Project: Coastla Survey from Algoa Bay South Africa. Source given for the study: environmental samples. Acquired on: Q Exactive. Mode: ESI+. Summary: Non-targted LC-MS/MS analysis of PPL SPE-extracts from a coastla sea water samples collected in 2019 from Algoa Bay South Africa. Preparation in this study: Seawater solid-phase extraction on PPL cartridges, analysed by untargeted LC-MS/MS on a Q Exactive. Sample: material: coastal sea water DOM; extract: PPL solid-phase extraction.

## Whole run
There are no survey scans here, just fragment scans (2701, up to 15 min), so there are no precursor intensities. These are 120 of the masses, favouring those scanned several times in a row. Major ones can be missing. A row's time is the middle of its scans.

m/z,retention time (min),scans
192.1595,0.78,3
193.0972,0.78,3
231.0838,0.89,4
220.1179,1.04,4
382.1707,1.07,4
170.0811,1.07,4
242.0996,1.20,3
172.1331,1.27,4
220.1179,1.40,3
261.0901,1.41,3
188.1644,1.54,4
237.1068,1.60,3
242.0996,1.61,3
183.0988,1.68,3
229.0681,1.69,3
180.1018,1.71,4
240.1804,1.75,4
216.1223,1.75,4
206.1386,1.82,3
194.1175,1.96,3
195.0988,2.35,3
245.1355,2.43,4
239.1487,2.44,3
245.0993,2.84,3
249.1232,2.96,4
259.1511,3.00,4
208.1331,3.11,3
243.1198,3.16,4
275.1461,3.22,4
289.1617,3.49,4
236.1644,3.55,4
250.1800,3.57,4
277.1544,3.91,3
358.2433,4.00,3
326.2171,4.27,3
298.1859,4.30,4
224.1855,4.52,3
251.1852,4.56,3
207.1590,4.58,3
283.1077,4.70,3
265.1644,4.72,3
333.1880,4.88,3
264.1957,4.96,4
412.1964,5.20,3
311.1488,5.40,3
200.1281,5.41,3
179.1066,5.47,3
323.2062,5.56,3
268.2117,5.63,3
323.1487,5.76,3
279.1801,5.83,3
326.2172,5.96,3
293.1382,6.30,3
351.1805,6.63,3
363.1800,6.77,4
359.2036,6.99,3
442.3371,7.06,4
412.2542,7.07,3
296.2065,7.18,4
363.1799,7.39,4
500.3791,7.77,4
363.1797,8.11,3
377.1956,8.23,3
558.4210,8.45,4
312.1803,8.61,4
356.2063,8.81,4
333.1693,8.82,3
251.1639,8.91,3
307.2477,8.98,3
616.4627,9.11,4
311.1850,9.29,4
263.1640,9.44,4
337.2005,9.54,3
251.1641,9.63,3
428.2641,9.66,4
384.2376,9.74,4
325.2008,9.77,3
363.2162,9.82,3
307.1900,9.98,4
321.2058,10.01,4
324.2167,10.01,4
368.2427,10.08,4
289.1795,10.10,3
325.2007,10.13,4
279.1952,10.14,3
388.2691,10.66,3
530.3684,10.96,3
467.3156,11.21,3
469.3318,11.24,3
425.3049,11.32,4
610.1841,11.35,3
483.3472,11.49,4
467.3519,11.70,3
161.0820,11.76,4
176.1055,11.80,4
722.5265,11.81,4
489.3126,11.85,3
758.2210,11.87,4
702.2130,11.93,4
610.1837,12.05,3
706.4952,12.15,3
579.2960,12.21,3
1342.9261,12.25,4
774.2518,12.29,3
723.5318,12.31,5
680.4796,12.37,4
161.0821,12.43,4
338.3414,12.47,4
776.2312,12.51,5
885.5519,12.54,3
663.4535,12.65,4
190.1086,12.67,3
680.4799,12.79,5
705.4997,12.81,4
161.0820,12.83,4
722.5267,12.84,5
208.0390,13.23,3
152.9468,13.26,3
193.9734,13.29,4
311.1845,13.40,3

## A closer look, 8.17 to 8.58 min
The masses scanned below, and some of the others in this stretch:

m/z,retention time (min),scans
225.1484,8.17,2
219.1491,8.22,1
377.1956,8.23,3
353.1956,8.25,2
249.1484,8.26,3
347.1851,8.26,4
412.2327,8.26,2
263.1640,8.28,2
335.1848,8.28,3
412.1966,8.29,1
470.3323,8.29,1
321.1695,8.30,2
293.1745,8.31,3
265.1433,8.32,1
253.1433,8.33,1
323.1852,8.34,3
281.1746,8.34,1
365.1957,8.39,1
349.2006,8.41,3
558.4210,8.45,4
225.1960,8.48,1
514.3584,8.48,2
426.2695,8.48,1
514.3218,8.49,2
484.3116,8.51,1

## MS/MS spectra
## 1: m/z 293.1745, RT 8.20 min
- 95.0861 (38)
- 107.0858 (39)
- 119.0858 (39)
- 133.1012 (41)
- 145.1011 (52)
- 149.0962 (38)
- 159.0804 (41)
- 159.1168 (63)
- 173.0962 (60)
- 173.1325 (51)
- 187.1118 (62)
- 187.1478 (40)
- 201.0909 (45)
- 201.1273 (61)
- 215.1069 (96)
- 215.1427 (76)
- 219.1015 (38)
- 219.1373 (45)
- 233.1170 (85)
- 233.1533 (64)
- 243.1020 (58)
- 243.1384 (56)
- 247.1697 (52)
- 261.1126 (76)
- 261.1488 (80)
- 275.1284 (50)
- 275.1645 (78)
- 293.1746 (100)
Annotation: Ion formula C17H25O4+; adduct and structure open.
Assigned peaks: 95.0861: C7H11+; 107.0858: C8H11+; 119.0858: C9H11+; 145.1011: C11H13+; 149.0962: C10H13O+; 159.0804: C11H11O+; 159.1168: C12H15+; 173.0962: C12H13O+; 173.1325: C13H17+; 187.1118: C13H15O+; 187.1478: C14H19+; 201.1273: C14H17O+; 215.1069: C14H15O2+; 215.1427: C15H19O+; 219.1015: C13H15O3+; 219.1373: C14H19O2+; 233.1170: C14H17O3+; 233.1533: C15H21O2+; 243.1384: C16H19O2+; 247.1697: C16H23O2+; 261.1488: C16H21O3+; 275.1645: C17H23O3+; 293.1746: precursor

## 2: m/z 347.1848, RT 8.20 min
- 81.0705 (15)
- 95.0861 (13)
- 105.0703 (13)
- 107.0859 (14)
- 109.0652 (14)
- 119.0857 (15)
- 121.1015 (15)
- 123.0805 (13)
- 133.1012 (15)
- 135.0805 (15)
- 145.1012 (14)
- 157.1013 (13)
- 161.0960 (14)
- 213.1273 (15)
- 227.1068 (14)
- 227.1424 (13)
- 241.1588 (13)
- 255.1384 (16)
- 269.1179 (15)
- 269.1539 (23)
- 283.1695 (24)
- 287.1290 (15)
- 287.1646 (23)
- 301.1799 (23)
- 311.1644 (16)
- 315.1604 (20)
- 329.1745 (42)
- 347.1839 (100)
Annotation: Ion formula C20H27O5+; adduct and structure open.
Assigned peaks: 81.0705: C6H9+; 95.0861: C7H11+; 105.0703: C8H9+; 107.0859: C8H11+; 109.0652: C7H9O+; 119.0857: C9H11+; 123.0805: C8H11O+; 135.0805: C9H11O+; 145.1012: C11H13+; 157.1013: C12H13+; 161.0960: C11H13O+; 213.1273: C15H17O+; 227.1068: C15H15O2+; 227.1424: C16H19O+; 241.1588: C17H21O+; 255.1384: C17H19O2+; 269.1179: C17H17O3+; 269.1539: C18H21O2+; 283.1695: C19H23O2+; 287.1646: C18H23O3+; 301.1799: C19H25O3+; 311.1644: C20H23O3+; 329.1745: C20H25O4+; 347.1839: precursor

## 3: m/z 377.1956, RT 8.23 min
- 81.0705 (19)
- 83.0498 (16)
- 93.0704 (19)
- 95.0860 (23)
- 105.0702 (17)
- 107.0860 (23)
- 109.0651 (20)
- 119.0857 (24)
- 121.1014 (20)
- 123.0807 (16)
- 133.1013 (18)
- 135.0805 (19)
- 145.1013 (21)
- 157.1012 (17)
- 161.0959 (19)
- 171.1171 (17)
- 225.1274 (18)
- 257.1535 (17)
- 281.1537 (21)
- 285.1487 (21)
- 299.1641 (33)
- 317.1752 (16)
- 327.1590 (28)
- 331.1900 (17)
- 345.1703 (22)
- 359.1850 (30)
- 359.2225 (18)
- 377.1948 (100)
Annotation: C21H29O6+; most likely C21H28O6 as [M+H]+. No structure assigned.
Assigned peaks: 81.0705: C6H9+; 83.0498: C5H7O+; 93.0704: C7H9+; 95.0860: C7H11+; 105.0702: C8H9+; 107.0860: C8H11+; 109.0651: C7H9O+; 119.0857: C9H11+; 123.0807: C8H11O+; 135.0805: C9H11O+; 145.1013: C11H13+; 157.1012: C12H13+; 161.0959: C11H13O+; 171.1171: C13H15+; 225.1274: C16H17O+; 257.1535: C17H21O2+; 281.1537: C19H21O2+; 285.1487: C18H21O3+; 299.1641: C19H23O3+; 317.1752: C19H25O4+; 327.1590: C20H23O4+; 331.1900: C20H27O4+; 345.1703: C20H25O5+; 359.1850: C21H27O5+; 377.1948: precursor

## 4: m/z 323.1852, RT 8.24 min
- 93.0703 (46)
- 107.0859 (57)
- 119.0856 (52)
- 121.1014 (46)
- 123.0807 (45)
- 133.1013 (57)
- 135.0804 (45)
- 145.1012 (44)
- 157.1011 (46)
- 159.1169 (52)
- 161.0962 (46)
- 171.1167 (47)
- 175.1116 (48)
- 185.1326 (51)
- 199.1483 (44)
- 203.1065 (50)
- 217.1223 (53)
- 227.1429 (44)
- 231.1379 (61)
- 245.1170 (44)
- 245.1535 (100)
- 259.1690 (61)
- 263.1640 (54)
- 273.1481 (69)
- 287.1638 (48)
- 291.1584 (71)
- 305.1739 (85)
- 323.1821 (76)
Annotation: Ion formula C18H27O5+; adduct and structure open.
Assigned peaks: 93.0703: C7H9+; 107.0859: C8H11+; 119.0856: C9H11+; 123.0807: C8H11O+; 135.0804: C9H11O+; 145.1012: C11H13+; 157.1011: C12H13+; 159.1169: C12H15+; 161.0962: C11H13O+; 171.1167: C13H15+; 175.1116: C12H15O+; 185.1326: C14H17+; 199.1483: C15H19+; 203.1065: C13H15O2+; 217.1223: C14H17O2+; 227.1429: C16H19O+; 231.1379: C15H19O2+; 245.1170: C15H17O3+; 245.1535: C16H21O2+; 259.1690: C17H23O2+; 263.1640: C16H23O3+; 273.1481: C17H21O3+; 287.1638: C18H23O3+; 291.1584: C17H23O4+; 305.1739: C18H25O4+; 323.1821: precursor

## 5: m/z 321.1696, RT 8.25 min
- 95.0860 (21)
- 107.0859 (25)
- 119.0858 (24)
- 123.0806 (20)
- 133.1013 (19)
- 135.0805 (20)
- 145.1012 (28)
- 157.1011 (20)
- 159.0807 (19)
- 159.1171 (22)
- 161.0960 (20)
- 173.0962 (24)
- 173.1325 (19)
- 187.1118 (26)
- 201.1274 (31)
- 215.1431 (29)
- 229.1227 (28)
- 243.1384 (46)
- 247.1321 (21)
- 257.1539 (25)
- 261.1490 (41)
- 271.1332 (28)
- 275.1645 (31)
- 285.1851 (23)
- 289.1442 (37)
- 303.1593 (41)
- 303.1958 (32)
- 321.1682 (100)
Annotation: C18H25O5+; most likely C18H24O5 as [M+H]+. No structure assigned.
Assigned peaks: 95.0860: C7H11+; 107.0859: C8H11+; 119.0858: C9H11+; 123.0806: C8H11O+; 135.0805: C9H11O+; 145.1012: C11H13+; 157.1011: C12H13+; 159.0807: C11H11O+; 159.1171: C12H15+; 161.0960: C11H13O+; 173.0962: C12H13O+; 173.1325: C13H17+; 187.1118: C13H15O+; 201.1274: C14H17O+; 215.1431: C15H19O+; 229.1227: C15H17O2+; 243.1384: C16H19O2+; 247.1321: C15H19O3+; 257.1539: C17H21O2+; 261.1490: C16H21O3+; 271.1332: C17H19O3+; 275.1645: C17H23O3+; 289.1442: C17H21O4+; 303.1593: C18H23O4+; 321.1682: precursor

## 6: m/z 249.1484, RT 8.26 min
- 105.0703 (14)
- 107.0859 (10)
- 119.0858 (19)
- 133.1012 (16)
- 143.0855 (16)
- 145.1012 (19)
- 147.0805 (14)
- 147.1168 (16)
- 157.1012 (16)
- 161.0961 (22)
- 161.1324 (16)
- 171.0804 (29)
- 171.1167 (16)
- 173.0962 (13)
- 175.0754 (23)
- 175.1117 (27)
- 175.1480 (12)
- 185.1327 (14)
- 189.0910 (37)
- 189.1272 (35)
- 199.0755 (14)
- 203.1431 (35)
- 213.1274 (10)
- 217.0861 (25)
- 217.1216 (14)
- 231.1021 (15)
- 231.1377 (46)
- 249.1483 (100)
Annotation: Ion formula C15H21O3+; adduct and structure open. Likely class: Prenol lipids.
Assigned peaks: 105.0703: C8H9+; 107.0859: C8H11+; 119.0858: C9H11+; 143.0855: C11H11+; 145.1012: C11H13+; 147.0805: C10H11O+; 147.1168: C11H15+; 157.1012: C12H13+; 161.0961: C11H13O+; 161.1324: C12H17+; 171.0804: C12H11O+; 171.1167: C13H15+; 173.0962: C12H13O+; 175.0754: C11H11O2+; 175.1117: C12H15O+; 175.1480: C13H19+; 185.1327: C14H17+; 189.0910: C12H13O2+; 189.1272: C13H17O+; 203.1431: C14H19O+; 213.1274: C15H17O+; 217.1216: C14H17O2+; 231.1377: C15H19O2+; 249.1483: precursor

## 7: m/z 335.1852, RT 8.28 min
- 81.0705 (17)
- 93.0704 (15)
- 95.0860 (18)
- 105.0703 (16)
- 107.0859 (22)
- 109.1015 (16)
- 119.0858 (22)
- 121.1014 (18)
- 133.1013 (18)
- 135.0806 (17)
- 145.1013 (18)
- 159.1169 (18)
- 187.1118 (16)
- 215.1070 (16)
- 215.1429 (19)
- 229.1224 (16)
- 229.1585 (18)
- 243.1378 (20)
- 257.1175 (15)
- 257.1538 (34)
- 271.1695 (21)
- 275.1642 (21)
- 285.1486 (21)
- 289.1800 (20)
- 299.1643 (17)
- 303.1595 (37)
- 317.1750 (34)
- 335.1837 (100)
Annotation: Ion formula C19H27O5+; adduct and structure open.
Assigned peaks: 81.0705: C6H9+; 93.0704: C7H9+; 95.0860: C7H11+; 105.0703: C8H9+; 107.0859: C8H11+; 109.1015: C8H13+; 119.0858: C9H11+; 135.0806: C9H11O+; 145.1013: C11H13+; 159.1169: C12H15+; 187.1118: C13H15O+; 215.1070: C14H15O2+; 215.1429: C15H19O+; 229.1224: C15H17O2+; 229.1585: C16H21O+; 243.1378: C16H19O2+; 257.1175: C16H17O3+; 257.1538: C17H21O2+; 271.1695: C18H23O2+; 275.1642: C17H23O3+; 285.1486: C18H21O3+; 289.1800: C18H25O3+; 299.1643: C19H23O3+; 303.1595: C18H23O4+; 317.1750: C19H25O4+; 335.1837: precursor

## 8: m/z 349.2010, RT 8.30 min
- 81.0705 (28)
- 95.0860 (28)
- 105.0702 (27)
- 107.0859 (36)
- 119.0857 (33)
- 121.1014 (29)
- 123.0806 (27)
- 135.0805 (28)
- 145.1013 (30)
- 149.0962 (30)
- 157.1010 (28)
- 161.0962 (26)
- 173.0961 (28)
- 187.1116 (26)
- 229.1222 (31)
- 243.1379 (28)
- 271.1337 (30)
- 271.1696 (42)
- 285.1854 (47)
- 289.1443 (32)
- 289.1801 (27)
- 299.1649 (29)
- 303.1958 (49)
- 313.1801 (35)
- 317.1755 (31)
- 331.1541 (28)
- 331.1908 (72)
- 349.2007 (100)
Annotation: C20H29O5+; most likely C20H28O5 as [M+H]+. No structure assigned.
Assigned peaks: 81.0705: C6H9+; 95.0860: C7H11+; 105.0702: C8H9+; 107.0859: C8H11+; 119.0857: C9H11+; 123.0806: C8H11O+; 135.0805: C9H11O+; 145.1013: C11H13+; 149.0962: C10H13O+; 157.1010: C12H13+; 161.0962: C11H13O+; 173.0961: C12H13O+; 187.1116: C13H15O+; 229.1222: C15H17O2+; 243.1379: C16H19O2+; 271.1337: C17H19O3+; 271.1696: C18H23O2+; 285.1854: C19H25O2+; 289.1443: C17H21O4+; 289.1801: C18H25O3+; 299.1649: C19H23O3+; 303.1958: C19H27O3+; 313.1801: C20H25O3+; 317.1755: C19H25O4+; 331.1908: C20H27O4+; 349.2007: precursor

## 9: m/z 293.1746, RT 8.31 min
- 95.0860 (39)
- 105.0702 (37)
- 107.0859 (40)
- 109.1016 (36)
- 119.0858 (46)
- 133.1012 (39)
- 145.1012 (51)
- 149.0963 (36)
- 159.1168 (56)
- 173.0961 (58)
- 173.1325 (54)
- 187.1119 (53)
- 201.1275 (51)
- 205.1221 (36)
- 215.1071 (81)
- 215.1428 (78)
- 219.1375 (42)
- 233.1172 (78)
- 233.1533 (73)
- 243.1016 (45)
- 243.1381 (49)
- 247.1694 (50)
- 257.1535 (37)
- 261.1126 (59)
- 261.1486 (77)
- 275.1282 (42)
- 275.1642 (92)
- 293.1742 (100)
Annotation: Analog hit: parthenolide | C=C1C(=O)OC2C1CCC(C)=CCCC1(C)OC21 | [M+H]+ | delta +44.0262 | +C2H4O. So [M+H]+ of C17H24O4. Treat the relationship as a lead only.
Assigned peaks: 95.0860: C7H11+; 105.0702: C8H9+; 107.0859: C8H11+; 109.1016: C8H13+; 119.0858: C9H11+; 145.1012: C11H13+; 149.0963: C10H13O+; 159.1168: C12H15+; 173.0961: C12H13O+; 187.1119: C13H15O+; 201.1275: C14H17O+; 205.1221: C13H17O2+; 215.1071: C14H15O2+; 215.1428: C15H19O+; 219.1375: C14H19O2+; 233.1172: C14H17O3+; 233.1533: C15H21O2+; 247.1694: C16H23O2+; 257.1535: C17H21O2+; 275.1642: C17H23O3+; 293.1742: precursor

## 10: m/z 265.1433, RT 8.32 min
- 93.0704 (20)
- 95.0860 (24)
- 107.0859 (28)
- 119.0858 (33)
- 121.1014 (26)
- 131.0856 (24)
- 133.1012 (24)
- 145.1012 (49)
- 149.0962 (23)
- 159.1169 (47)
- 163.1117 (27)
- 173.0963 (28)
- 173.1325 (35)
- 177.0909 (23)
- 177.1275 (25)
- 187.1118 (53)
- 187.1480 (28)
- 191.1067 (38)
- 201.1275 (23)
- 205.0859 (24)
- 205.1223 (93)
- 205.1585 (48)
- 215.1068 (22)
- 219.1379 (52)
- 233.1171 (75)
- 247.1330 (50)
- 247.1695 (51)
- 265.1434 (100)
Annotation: Ion formula C15H21O4+; adduct and structure open.
Assigned peaks: 93.0704: C7H9+; 95.0860: C7H11+; 107.0859: C8H11+; 119.0858: C9H11+; 131.0856: C10H11+; 145.1012: C11H13+; 149.0962: C10H13O+; 159.1169: C12H15+; 163.1117: C11H15O+; 173.0963: C12H13O+; 173.1325: C13H17+; 177.0909: C11H13O2+; 177.1275: C12H17O+; 187.1118: C13H15O+; 187.1480: C14H19+; 191.1067: C12H15O2+; 201.1275: C14H17O+; 205.0859: C12H13O3+; 205.1223: C13H17O2+; 215.1068: C14H15O2+; 219.1379: C14H19O2+; 233.1171: C14H17O3+; 247.1330: C15H19O3+; 265.1434: precursor

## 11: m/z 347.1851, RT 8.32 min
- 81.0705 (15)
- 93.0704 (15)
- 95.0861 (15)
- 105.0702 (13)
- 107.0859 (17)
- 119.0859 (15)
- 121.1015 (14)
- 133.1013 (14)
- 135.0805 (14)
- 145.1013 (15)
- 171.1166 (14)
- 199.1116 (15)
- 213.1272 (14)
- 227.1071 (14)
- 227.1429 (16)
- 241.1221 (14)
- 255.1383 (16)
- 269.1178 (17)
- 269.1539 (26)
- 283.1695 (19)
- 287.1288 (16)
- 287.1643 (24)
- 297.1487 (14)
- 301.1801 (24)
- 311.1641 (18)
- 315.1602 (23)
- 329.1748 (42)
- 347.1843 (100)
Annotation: Ion formula C20H27O5+; adduct and structure open.
Assigned peaks: 81.0705: C6H9+; 93.0704: C7H9+; 95.0861: C7H11+; 105.0702: C8H9+; 107.0859: C8H11+; 119.0859: C9H11+; 135.0805: C9H11O+; 145.1013: C11H13+; 171.1166: C13H15+; 199.1116: C14H15O+; 213.1272: C15H17O+; 227.1071: C15H15O2+; 227.1429: C16H19O+; 241.1221: C16H17O2+; 255.1383: C17H19O2+; 269.1178: C17H17O3+; 269.1539: C18H21O2+; 283.1695: C19H23O2+; 287.1288: C17H19O4+; 287.1643: C18H23O3+; 297.1487: C19H21O3+; 301.1801: C19H25O3+; 311.1641: C20H23O3+; 329.1748: C20H25O4+; 347.1843: precursor

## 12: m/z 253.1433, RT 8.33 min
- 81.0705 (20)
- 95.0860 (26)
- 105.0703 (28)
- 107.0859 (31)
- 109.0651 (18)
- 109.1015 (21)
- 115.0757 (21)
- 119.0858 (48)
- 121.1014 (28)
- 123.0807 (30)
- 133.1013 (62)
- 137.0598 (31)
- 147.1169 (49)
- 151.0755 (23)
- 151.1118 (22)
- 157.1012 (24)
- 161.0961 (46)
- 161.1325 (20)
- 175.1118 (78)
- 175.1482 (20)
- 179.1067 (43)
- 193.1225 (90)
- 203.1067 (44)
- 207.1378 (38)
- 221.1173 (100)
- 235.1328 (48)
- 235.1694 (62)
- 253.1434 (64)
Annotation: Ion formula C14H21O4+; adduct and structure open.
Assigned peaks: 81.0705: C6H9+; 95.0860: C7H11+; 105.0703: C8H9+; 107.0859: C8H11+; 109.0651: C7H9O+; 109.1015: C8H13+; 115.0757: C6H11O2+; 119.0858: C9H11+; 123.0807: C8H11O+; 137.0598: C8H9O2+; 147.1169: C11H15+; 151.0755: C9H11O2+; 151.1118: C10H15O+; 157.1012: C12H13+; 161.0961: C11H13O+; 161.1325: C12H17+; 175.1118: C12H15O+; 175.1482: C13H19+; 179.1067: C11H15O2+; 193.1225: C12H17O2+; 203.1067: C13H15O2+; 207.1378: C13H19O2+; 221.1173: C13H17O3+; 235.1328: C14H19O3+; 253.1434: precursor

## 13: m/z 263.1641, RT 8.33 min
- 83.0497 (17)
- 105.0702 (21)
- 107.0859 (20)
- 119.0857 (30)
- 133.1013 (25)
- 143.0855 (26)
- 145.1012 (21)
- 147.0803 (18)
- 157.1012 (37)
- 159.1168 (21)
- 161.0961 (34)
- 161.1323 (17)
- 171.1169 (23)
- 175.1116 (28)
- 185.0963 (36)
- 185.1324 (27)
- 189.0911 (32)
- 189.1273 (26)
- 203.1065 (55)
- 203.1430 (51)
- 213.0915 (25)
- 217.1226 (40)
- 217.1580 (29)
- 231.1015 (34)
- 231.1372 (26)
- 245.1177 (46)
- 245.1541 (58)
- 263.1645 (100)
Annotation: Ion formula C16H23O3+; adduct and structure open.
Assigned peaks: 83.0497: C5H7O+; 105.0702: C8H9+; 107.0859: C8H11+; 119.0857: C9H11+; 143.0855: C11H11+; 145.1012: C11H13+; 147.0803: C10H11O+; 157.1012: C12H13+; 159.1168: C12H15+; 161.0961: C11H13O+; 161.1323: C12H17+; 171.1169: C13H15+; 175.1116: C12H15O+; 185.0963: C13H13O+; 185.1324: C14H17+; 189.0911: C12H13O2+; 189.1273: C13H17O+; 203.1065: C13H15O2+; 203.1430: C14H19O+; 217.1226: C14H17O2+; 217.1580: C15H21O+; 231.1372: C15H19O2+; 245.1541: C16H21O2+; 263.1645: precursor

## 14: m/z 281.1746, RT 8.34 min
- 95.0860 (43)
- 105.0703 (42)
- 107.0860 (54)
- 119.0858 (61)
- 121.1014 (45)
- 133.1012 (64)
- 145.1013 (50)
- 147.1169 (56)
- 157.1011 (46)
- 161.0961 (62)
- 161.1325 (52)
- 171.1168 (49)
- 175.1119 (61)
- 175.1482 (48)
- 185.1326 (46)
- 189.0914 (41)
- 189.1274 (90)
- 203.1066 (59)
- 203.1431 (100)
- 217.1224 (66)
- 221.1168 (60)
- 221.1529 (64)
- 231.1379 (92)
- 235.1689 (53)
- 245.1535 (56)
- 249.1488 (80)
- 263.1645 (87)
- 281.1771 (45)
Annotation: Ion formula C16H25O4+; adduct and structure open.
Assigned peaks: 95.0860: C7H11+; 105.0703: C8H9+; 107.0860: C8H11+; 119.0858: C9H11+; 145.1013: C11H13+; 147.1169: C11H15+; 161.0961: C11H13O+; 161.1325: C12H17+; 171.1168: C13H15+; 175.1119: C12H15O+; 175.1482: C13H19+; 185.1326: C14H17+; 189.1274: C13H17O+; 203.1066: C13H15O2+; 203.1431: C14H19O+; 217.1224: C14H17O2+; 221.1168: C13H17O3+; 221.1529: C14H21O2+; 231.1379: C15H19O2+; 235.1689: C15H23O2+; 245.1535: C16H21O2+; 249.1488: C15H21O3+; 263.1645: C16H23O3+; 281.1771: precursor

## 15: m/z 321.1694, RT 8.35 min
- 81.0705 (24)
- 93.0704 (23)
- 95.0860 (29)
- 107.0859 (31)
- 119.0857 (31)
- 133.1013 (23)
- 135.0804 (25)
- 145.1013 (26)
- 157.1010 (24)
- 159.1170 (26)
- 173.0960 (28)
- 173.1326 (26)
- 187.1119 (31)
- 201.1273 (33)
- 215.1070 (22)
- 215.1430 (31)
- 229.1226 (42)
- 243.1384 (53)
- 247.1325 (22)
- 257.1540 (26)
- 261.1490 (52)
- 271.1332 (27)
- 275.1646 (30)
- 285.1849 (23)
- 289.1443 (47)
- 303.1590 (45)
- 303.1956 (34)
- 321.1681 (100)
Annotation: Ion formula C18H25O5+; adduct and structure open.
Assigned peaks: 81.0705: C6H9+; 93.0704: C7H9+; 95.0860: C7H11+; 107.0859: C8H11+; 119.0857: C9H11+; 135.0804: C9H11O+; 145.1013: C11H13+; 157.1010: C12H13+; 159.1170: C12H15+; 173.0960: C12H13O+; 173.1326: C13H17+; 187.1119: C13H15O+; 201.1273: C14H17O+; 215.1070: C14H15O2+; 215.1430: C15H19O+; 229.1226: C15H17O2+; 243.1384: C16H19O2+; 247.1325: C15H19O3+; 257.1540: C17H21O2+; 261.1490: C16H21O3+; 271.1332: C17H19O3+; 275.1646: C17H23O3+; 289.1443: C17H21O4+; 303.1590: C18H23O4+; 321.1681: precursor

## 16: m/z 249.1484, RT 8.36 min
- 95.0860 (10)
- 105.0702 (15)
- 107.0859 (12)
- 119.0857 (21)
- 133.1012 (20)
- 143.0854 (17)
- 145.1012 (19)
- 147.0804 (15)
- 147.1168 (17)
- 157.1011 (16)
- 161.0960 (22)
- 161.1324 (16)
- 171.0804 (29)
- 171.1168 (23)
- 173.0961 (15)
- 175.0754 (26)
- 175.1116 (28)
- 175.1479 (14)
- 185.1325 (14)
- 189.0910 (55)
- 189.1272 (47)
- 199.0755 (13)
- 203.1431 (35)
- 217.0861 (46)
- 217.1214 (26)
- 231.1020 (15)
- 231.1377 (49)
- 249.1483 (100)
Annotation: Ion formula C15H21O3+; adduct and structure open.
Assigned peaks: 95.0860: C7H11+; 105.0702: C8H9+; 107.0859: C8H11+; 119.0857: C9H11+; 143.0854: C11H11+; 145.1012: C11H13+; 147.0804: C10H11O+; 147.1168: C11H15+; 157.1011: C12H13+; 161.0960: C11H13O+; 161.1324: C12H17+; 171.0804: C12H11O+; 171.1168: C13H15+; 173.0961: C12H13O+; 175.0754: C11H11O2+; 175.1116: C12H15O+; 175.1479: C13H19+; 185.1325: C14H17+; 189.0910: C12H13O2+; 189.1272: C13H17O+; 203.1431: C14H19O+; 217.1214: C14H17O2+; 231.1377: C15H19O2+; 249.1483: precursor

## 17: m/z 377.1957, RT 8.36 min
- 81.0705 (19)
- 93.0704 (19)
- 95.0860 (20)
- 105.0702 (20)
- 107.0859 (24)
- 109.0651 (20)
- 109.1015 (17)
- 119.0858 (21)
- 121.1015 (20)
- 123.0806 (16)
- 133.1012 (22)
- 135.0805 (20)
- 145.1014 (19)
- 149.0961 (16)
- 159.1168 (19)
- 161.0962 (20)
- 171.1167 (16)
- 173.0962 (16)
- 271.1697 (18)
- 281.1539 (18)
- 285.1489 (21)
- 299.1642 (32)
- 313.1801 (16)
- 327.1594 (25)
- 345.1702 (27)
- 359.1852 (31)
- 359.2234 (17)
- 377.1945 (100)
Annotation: C21H29O6+; most likely C21H28O6 as [M+H]+. No structure assigned.
Assigned peaks: 81.0705: C6H9+; 93.0704: C7H9+; 95.0860: C7H11+; 105.0702: C8H9+; 107.0859: C8H11+; 109.0651: C7H9O+; 109.1015: C8H13+; 119.0858: C9H11+; 123.0806: C8H11O+; 135.0805: C9H11O+; 145.1014: C11H13+; 149.0961: C10H13O+; 159.1168: C12H15+; 161.0962: C11H13O+; 171.1167: C13H15+; 173.0962: C12H13O+; 271.1697: C18H23O2+; 281.1539: C19H21O2+; 285.1489: C18H21O3+; 299.1642: C19H23O3+; 313.1801: C20H25O3+; 327.1594: C20H23O4+; 345.1702: C20H25O5+; 359.1852: C21H27O5+; 377.1945: precursor

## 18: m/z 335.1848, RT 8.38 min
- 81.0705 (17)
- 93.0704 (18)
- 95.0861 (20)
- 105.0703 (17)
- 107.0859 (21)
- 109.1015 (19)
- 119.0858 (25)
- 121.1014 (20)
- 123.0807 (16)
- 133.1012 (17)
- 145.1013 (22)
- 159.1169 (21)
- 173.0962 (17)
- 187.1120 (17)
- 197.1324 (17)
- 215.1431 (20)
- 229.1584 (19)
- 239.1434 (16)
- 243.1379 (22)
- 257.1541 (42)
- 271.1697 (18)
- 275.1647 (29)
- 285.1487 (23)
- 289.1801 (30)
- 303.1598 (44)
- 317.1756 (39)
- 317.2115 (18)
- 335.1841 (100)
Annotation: Ion formula C19H27O5+; adduct and structure open.
Assigned peaks: 81.0705: C6H9+; 93.0704: C7H9+; 95.0861: C7H11+; 105.0703: C8H9+; 107.0859: C8H11+; 109.1015: C8H13+; 119.0858: C9H11+; 123.0807: C8H11O+; 145.1013: C11H13+; 159.1169: C12H15+; 173.0962: C12H13O+; 187.1120: C13H15O+; 197.1324: C15H17+; 215.1431: C15H19O+; 229.1584: C16H21O+; 239.1434: C17H19O+; 243.1379: C16H19O2+; 257.1541: C17H21O2+; 271.1697: C18H23O2+; 275.1647: C17H23O3+; 285.1487: C18H21O3+; 289.1801: C18H25O3+; 303.1598: C18H23O4+; 317.1756: C19H25O4+; 335.1841: precursor

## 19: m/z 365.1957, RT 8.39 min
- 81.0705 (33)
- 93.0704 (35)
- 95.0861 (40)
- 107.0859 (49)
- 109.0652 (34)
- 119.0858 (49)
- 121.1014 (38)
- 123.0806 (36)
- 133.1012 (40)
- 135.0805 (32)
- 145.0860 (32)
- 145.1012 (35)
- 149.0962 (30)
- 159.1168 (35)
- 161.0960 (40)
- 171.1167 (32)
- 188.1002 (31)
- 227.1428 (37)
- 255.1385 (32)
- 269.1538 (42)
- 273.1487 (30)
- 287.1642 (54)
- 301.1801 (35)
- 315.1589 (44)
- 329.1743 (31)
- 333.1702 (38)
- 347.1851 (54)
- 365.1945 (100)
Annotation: Ion formula C20H29O6+; adduct and structure open.
Assigned peaks: 81.0705: C6H9+; 93.0704: C7H9+; 95.0861: C7H11+; 107.0859: C8H11+; 109.0652: C7H9O+; 119.0858: C9H11+; 123.0806: C8H11O+; 135.0805: C9H11O+; 145.0860: C7H13O3+; 145.1012: C11H13+; 149.0962: C10H13O+; 159.1168: C12H15+; 161.0960: C11H13O+; 171.1167: C13H15+; 227.1428: C16H19O+; 255.1385: C17H19O2+; 269.1538: C18H21O2+; 273.1487: C17H21O3+; 287.1642: C18H23O3+; 301.1801: C19H25O3+; 315.1589: C19H23O4+; 329.1743: C20H25O4+; 333.1702: C19H25O5+; 347.1851: C20H27O5+; 365.1945: precursor

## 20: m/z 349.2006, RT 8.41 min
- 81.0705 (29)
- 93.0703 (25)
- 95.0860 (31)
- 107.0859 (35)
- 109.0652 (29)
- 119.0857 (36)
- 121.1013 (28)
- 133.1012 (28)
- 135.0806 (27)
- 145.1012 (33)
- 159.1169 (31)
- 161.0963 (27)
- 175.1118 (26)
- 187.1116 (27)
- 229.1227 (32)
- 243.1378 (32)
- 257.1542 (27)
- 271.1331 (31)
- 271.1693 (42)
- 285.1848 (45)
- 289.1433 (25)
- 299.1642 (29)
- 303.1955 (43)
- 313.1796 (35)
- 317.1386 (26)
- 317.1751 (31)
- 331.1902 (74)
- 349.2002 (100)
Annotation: C20H29O5+; most likely C20H28O5 as [M+H]+. No structure assigned.
Assigned peaks: 81.0705: C6H9+; 93.0703: C7H9+; 95.0860: C7H11+; 107.0859: C8H11+; 109.0652: C7H9O+; 119.0857: C9H11+; 135.0806: C9H11O+; 145.1012: C11H13+; 159.1169: C12H15+; 161.0963: C11H13O+; 175.1118: C12H15O+; 187.1116: C13H15O+; 229.1227: C15H17O2+; 243.1378: C16H19O2+; 257.1542: C17H21O2+; 271.1331: C17H19O3+; 271.1693: C18H23O2+; 285.1848: C19H25O2+; 289.1433: C17H21O4+; 299.1642: C19H23O3+; 303.1955: C19H27O3+; 313.1796: C20H25O3+; 317.1751: C19H25O4+; 331.1902: C20H27O4+; 349.2002: precursor

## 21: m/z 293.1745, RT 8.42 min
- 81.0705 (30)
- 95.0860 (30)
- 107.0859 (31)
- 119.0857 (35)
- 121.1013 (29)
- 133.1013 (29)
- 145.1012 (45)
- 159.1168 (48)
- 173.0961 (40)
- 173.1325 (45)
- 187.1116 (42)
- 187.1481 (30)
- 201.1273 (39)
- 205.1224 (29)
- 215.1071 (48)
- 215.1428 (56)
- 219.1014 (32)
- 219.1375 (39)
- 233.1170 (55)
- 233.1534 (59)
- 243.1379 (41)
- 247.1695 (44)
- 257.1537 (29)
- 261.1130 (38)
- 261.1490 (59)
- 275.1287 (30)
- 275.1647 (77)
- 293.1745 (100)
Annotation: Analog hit: parthenolide | C=C1C(=O)OC2C1CCC(C)=CCCC1(C)OC21 | [M+H]+ | delta +44.0262 | +C2H4O. So [M+H]+ of C17H24O4. The scaffold is a hypothesis.
Assigned peaks: 81.0705: C6H9+; 95.0860: C7H11+; 107.0859: C8H11+; 119.0857: C9H11+; 145.1012: C11H13+; 159.1168: C12H15+; 173.0961: C12H13O+; 187.1116: C13H15O+; 187.1481: C14H19+; 201.1273: C14H17O+; 205.1224: C13H17O2+; 215.1071: C14H15O2+; 215.1428: C15H19O+; 219.1014: C13H15O3+; 219.1375: C14H19O2+; 233.1170: C14H17O3+; 233.1534: C15H21O2+; 247.1695: C16H23O2+; 257.1537: C17H21O2+; 275.1647: C17H23O3+; 293.1745: precursor

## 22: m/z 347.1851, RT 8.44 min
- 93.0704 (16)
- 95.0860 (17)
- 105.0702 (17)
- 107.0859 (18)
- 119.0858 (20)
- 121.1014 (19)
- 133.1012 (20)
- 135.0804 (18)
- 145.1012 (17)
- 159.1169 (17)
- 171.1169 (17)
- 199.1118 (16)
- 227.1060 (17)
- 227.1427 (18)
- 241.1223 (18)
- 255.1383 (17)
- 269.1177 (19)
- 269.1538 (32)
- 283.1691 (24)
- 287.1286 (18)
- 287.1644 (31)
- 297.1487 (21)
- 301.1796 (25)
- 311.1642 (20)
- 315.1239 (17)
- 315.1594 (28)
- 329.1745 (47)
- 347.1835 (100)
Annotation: Ion formula C20H27O5+; adduct and structure open.
Assigned peaks: 93.0704: C7H9+; 95.0860: C7H11+; 105.0702: C8H9+; 107.0859: C8H11+; 119.0858: C9H11+; 135.0804: C9H11O+; 145.1012: C11H13+; 159.1169: C12H15+; 171.1169: C13H15+; 199.1118: C14H15O+; 227.1060: C15H15O2+; 227.1427: C16H19O+; 241.1223: C16H17O2+; 255.1383: C17H19O2+; 269.1177: C17H17O3+; 269.1538: C18H21O2+; 283.1691: C19H23O2+; 287.1286: C17H19O4+; 287.1644: C18H23O3+; 297.1487: C19H21O3+; 301.1796: C19H25O3+; 311.1642: C20H23O3+; 315.1594: C19H23O4+; 329.1745: C20H25O4+; 347.1835: precursor

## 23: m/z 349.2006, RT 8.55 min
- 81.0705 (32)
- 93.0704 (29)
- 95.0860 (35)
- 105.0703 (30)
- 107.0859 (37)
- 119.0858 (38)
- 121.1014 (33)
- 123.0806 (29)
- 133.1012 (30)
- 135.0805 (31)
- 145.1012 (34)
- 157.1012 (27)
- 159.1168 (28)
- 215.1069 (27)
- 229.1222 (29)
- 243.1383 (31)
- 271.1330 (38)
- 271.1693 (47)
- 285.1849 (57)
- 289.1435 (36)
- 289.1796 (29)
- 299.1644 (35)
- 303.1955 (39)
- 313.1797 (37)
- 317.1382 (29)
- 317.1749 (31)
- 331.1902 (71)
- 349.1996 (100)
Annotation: C20H29O5+; most likely C20H28O5 as [M+H]+. No structure assigned.
Assigned peaks: 81.0705: C6H9+; 93.0704: C7H9+; 95.0860: C7H11+; 105.0703: C8H9+; 107.0859: C8H11+; 119.0858: C9H11+; 123.0806: C8H11O+; 135.0805: C9H11O+; 145.1012: C11H13+; 157.1012: C12H13+; 159.1168: C12H15+; 215.1069: C14H15O2+; 229.1222: C15H17O2+; 243.1383: C16H19O2+; 271.1330: C17H19O3+; 271.1693: C18H23O2+; 285.1849: C19H25O2+; 289.1435: C17H21O4+; 289.1796: C18H25O3+; 299.1644: C19H23O3+; 303.1955: C19H27O3+; 313.1797: C20H25O3+; 317.1749: C19H25O4+; 331.1902: C20H27O4+; 349.1996: precursor

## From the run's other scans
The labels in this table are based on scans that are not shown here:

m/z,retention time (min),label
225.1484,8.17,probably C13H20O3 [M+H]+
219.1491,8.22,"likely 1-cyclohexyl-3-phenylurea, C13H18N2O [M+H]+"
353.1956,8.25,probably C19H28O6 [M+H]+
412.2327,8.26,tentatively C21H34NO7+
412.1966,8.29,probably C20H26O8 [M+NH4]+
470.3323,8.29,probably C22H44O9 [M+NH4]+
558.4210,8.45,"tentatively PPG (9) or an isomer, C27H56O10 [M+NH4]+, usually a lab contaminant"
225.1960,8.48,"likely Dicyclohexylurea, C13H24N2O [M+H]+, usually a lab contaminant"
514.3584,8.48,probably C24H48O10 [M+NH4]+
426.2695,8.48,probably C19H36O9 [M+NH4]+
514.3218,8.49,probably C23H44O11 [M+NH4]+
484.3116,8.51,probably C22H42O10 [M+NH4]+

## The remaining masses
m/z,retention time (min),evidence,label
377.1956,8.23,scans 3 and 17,probably C21H28O6 [M+H]+
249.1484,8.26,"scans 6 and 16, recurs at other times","C15H21O3+ (perhaps background, or a peak's tail)"
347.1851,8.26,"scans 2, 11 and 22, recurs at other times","C20H27O5+ (perhaps background, or a peak's tail)"
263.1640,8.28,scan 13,C16H23O3+
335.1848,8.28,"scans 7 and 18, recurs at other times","C19H27O5+ (perhaps background, or a peak's tail)"
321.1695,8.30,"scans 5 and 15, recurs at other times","probably C18H24O5 [M+H]+ (perhaps background, or a peak's tail)"
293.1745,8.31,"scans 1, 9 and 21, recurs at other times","probably C17H24O4 [M+H]+ (perhaps background, or a peak's tail)"
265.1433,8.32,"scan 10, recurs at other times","C15H21O4+ (perhaps background, or a peak's tail)"
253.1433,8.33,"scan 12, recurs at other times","C14H21O4+ (perhaps background, or a peak's tail)"
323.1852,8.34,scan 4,C18H27O5+
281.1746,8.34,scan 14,C16H25O4+
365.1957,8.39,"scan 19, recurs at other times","C20H29O6+ (perhaps background, or a peak's tail)"
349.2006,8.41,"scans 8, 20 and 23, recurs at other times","probably C20H28O5 [M+H]+ (perhaps background, or a peak's tail)"